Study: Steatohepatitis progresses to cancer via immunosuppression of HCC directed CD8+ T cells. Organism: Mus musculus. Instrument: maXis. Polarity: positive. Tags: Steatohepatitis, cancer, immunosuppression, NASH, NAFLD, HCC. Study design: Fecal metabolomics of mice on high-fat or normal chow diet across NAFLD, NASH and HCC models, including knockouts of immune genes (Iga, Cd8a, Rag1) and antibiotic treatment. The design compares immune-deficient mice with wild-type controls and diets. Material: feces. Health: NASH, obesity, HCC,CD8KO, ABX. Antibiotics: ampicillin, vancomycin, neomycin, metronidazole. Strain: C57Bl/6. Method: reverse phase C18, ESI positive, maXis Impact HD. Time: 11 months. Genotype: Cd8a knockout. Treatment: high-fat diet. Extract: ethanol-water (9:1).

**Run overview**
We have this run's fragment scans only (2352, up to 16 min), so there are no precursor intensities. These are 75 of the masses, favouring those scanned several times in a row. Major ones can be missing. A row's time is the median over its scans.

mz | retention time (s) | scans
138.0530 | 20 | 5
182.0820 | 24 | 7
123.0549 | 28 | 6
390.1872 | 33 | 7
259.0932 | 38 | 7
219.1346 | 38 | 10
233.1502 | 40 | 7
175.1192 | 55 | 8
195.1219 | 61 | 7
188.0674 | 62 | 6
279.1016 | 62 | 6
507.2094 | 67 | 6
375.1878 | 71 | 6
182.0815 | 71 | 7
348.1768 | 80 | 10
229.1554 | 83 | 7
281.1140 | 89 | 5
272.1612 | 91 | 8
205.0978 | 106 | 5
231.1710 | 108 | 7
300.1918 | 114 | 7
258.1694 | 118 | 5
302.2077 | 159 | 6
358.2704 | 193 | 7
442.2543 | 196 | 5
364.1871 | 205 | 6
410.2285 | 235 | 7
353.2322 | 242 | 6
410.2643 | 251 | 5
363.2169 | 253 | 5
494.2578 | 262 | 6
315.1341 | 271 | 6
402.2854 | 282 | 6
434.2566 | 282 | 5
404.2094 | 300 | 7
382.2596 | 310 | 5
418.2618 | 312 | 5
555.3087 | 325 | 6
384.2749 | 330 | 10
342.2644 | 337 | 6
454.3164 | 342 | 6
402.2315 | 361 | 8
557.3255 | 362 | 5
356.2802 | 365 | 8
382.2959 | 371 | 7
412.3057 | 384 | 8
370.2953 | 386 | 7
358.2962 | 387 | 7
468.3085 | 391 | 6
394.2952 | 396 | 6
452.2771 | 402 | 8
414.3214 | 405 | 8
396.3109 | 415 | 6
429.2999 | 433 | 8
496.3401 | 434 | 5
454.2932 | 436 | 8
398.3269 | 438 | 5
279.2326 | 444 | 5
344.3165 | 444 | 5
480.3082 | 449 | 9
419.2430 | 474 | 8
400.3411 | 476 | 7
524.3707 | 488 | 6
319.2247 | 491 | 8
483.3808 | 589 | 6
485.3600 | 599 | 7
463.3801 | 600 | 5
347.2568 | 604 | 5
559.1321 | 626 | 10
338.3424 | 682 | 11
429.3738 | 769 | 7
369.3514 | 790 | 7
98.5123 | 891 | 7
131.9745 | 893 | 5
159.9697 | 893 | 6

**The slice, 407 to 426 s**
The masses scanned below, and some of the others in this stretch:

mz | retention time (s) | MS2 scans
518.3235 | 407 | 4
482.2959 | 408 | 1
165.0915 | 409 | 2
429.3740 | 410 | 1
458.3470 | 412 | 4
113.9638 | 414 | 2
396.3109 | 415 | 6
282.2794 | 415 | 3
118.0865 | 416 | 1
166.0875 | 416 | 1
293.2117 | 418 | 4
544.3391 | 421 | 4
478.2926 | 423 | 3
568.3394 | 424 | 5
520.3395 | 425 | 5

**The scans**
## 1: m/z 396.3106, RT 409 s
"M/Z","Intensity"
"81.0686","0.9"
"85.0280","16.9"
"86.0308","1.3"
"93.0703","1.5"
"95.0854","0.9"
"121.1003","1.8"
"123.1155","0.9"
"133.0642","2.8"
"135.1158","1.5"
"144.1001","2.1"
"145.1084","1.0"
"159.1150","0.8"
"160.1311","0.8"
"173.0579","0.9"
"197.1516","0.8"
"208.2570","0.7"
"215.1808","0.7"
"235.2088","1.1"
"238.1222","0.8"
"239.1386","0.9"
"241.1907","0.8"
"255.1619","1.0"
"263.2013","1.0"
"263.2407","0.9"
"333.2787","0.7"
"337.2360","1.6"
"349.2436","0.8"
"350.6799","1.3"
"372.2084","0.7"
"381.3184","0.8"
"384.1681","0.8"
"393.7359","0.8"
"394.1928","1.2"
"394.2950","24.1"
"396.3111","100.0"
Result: Level 3: CAR 16:2 | C23H41NO4 | [M+H]+.
Fragment ions: m/z 85.0280 C4H5O2+ | m/z 93.0703 C7H9+ | m/z 121.1003 C9H13+ | m/z 133.0642 C9H9O+ | m/z 135.1158 C10H15+ | m/z 263.2013 C17H27O2+ | m/z 337.2360 C20H33O4+ (loss of C3H9N) | m/z 396.3111 precursor

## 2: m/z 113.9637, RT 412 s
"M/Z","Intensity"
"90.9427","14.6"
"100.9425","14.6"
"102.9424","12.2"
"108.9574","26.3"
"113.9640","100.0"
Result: Likely inorganic or metal-containing ion. A better scan would help confirm this.

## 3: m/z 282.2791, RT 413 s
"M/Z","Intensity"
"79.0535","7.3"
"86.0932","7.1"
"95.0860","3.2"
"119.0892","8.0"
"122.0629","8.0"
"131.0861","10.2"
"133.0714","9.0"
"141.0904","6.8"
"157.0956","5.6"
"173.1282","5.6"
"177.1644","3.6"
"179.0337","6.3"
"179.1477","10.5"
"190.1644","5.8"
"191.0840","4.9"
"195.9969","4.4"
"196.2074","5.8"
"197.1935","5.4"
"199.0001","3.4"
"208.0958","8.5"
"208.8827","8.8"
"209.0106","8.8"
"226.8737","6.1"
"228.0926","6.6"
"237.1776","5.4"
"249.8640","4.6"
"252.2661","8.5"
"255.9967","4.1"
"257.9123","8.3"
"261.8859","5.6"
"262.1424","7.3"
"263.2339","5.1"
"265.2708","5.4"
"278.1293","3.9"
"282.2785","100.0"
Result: Tentative composition C18H36NO+.

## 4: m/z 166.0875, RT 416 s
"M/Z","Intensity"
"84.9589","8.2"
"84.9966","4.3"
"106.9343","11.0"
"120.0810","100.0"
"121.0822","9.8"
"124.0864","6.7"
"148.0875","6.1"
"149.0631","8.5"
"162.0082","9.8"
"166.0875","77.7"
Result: Formula candidates: C9H12NO2+, score 0.70. If right, neutral C9H11NO2, [M+H]+. Precursor loses CH2O2 to 120.0810. Fragments with one fitting formula: 120.0810 C8H10N+.

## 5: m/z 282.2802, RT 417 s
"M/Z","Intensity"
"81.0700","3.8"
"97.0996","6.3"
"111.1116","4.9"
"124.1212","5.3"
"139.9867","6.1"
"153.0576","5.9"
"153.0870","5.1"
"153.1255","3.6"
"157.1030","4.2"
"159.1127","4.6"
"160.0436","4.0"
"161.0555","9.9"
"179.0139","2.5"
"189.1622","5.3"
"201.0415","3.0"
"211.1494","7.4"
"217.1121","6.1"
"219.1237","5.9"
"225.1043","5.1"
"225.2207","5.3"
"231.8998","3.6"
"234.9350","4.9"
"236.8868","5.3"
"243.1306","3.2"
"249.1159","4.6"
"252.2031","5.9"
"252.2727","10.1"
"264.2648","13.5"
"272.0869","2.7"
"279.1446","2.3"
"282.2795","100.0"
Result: Composition C18H36NO+; not identified further. A better scan would help confirm this.

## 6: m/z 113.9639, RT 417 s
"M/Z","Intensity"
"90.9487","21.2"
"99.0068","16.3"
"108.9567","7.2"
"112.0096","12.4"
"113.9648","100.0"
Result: Likely inorganic or metal-containing ion. A better scan would help confirm this.

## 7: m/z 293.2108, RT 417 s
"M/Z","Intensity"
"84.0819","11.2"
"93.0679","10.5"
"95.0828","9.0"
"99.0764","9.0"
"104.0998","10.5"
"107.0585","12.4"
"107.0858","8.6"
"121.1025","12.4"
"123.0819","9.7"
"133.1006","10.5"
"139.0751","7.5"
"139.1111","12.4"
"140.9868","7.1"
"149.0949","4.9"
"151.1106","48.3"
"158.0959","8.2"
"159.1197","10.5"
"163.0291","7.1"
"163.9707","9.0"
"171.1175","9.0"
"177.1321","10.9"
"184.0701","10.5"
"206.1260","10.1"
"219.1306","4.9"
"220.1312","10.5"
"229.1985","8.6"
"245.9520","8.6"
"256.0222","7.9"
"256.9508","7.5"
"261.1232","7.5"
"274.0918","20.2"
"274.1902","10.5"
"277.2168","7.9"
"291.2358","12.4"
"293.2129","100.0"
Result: Fragments with one fitting formula: 123.0819 C8H11O+, 121.1025 C9H13+, 107.0858 C8H11+, 84.0819 C5H10N+.

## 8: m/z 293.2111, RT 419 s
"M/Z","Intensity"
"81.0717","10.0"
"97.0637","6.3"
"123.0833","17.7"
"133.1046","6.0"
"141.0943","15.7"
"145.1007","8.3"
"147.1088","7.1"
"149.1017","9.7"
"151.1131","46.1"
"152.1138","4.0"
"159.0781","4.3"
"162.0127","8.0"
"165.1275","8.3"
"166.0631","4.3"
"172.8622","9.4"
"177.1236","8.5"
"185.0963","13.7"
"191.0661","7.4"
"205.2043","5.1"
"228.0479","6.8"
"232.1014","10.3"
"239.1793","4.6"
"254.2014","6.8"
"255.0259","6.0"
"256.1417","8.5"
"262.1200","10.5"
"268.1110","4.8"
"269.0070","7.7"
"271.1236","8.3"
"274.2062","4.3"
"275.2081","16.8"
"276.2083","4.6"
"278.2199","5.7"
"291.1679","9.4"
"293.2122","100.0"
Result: Tentative composition C18H29O3+.

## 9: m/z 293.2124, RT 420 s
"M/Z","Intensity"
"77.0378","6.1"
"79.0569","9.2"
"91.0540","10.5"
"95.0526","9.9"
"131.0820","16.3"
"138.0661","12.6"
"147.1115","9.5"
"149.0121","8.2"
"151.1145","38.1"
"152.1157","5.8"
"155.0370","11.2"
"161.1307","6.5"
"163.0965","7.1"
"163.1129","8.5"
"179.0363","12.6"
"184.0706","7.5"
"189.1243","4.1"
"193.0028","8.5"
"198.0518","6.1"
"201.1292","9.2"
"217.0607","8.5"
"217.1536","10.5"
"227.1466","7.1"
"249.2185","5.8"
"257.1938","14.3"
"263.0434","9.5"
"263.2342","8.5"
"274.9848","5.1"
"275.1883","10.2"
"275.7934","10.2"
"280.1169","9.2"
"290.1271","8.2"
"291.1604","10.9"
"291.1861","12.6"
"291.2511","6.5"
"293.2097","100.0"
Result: Tentative composition C18H29O3+. A better scan would help confirm this.

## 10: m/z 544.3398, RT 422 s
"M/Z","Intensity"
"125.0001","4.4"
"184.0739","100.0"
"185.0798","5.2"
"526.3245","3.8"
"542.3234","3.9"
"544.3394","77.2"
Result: Tentatively the lipid LPC 20:4 (C28H50NO7P, [M+H]+).
Fragment ions: m/z 125.0001 C2H6O4P+ | m/z 544.3394 precursor

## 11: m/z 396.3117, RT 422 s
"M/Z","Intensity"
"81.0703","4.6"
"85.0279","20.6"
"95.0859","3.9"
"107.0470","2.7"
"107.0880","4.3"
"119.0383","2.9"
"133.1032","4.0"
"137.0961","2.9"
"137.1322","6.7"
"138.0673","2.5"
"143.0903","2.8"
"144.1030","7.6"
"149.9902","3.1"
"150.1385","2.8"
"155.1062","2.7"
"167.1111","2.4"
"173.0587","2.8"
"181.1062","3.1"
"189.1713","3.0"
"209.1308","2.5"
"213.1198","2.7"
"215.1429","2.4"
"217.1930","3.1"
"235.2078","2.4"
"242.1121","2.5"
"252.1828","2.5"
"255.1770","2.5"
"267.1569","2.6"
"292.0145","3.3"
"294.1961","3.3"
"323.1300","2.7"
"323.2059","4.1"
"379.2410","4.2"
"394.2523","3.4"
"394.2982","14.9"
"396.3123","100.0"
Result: Tentative composition C23H42NO4+.

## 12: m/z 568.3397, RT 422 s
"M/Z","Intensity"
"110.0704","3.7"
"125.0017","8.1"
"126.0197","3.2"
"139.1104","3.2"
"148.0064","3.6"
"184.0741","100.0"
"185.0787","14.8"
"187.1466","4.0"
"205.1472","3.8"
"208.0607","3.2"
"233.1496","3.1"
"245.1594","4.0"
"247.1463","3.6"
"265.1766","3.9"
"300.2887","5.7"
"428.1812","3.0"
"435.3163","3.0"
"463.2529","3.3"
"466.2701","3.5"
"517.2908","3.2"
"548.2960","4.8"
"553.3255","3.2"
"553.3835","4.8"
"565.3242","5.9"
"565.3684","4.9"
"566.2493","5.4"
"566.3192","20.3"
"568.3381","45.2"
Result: Tentative composition C30H51NO7P+.
Fragment ions: m/z 300.2887 C18H38NO2+ | m/z 568.3381 precursor

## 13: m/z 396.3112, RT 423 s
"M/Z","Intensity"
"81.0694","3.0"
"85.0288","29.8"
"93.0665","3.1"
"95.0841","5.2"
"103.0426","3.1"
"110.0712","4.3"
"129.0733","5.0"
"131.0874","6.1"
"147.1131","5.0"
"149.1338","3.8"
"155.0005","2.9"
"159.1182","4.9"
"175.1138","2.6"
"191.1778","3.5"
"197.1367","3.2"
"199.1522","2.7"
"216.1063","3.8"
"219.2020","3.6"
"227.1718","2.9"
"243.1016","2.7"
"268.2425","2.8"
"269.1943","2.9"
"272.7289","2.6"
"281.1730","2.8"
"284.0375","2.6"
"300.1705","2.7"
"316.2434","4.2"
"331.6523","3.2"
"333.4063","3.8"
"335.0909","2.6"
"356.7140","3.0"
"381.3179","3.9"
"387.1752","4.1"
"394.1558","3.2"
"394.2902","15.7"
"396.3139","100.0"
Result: Tentative composition C23H42NO4+.

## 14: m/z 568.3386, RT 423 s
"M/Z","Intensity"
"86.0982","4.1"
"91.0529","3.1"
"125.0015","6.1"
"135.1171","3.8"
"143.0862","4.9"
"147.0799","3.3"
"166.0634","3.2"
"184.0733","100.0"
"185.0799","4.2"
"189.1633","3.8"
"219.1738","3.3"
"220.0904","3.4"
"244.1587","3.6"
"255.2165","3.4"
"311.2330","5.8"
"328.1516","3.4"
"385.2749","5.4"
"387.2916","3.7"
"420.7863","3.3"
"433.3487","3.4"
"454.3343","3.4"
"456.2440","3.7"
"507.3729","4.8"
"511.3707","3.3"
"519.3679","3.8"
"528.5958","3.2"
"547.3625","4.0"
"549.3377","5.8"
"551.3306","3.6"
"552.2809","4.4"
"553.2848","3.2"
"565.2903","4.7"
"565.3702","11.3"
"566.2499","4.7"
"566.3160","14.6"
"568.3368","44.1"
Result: Tentatively the lipid LPC 22:6 (C30H50NO7P, [M+H]+).
Fragment ions: m/z 86.0982 C5H12N+ | m/z 125.0015 C2H6O4P+ | m/z 143.0862 C11H11+ | m/z 184.0733 C5H15NO4P+ | m/z 185.0799 C9H13O4+ | m/z 311.2330 C15H36O4P+ | m/z 568.3368 precursor

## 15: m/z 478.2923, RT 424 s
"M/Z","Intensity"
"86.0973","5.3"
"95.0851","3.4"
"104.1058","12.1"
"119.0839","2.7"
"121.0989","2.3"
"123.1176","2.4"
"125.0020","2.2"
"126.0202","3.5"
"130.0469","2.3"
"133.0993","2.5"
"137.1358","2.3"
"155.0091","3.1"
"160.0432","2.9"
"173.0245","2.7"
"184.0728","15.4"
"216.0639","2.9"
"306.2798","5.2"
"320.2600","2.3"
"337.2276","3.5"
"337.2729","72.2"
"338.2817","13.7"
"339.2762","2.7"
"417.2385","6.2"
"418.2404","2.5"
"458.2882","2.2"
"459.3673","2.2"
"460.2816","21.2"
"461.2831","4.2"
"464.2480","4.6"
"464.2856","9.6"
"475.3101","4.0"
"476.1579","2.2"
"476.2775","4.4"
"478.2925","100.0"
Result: Composition C23H45NO7P+; not identified further. Class: Glycerophospholipids.
Fragment ions: m/z 86.0973 C5H12N+ | m/z 95.0851 C7H11+ | m/z 104.1058 C5H14NO+ | m/z 126.0202 C5H4NO3+ | m/z 155.0091 C3H8O5P+ | m/z 184.0728 C5H15NO4P+ | m/z 306.2798 C20H36NO+ | m/z 337.2729 C21H37O3+ | m/z 338.2817 C17H41NO3P+ | m/z 417.2385 C21H38O6P+ (loss of C2H7NO) | m/z 460.2816 C23H43NO6P+ (loss of H2O) | m/z 478.2925 precursor

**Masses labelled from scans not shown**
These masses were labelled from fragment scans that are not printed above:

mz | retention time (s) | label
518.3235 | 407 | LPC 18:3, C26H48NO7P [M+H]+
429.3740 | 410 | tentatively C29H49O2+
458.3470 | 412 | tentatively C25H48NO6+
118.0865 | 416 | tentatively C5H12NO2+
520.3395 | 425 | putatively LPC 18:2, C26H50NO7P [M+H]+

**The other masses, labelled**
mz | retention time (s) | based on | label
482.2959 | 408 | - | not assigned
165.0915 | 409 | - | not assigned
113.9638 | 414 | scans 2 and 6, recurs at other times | probably an inorganic or metal-containing ion (perhaps background, or a peak's tail)
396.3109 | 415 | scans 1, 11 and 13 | CAR 16:2, C23H41NO4 [M+H]+
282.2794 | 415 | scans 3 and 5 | tentatively C18H36NO+
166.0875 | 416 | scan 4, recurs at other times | not assigned (perhaps background, or a peak's tail)
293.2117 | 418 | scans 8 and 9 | tentatively C18H29O3+
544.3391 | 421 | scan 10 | tentatively LPC 20:4, C28H50NO7P [M+H]+
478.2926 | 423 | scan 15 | C23H45NO7P+
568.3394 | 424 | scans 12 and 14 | tentatively LPC 22:6, C30H50NO7P [M+H]+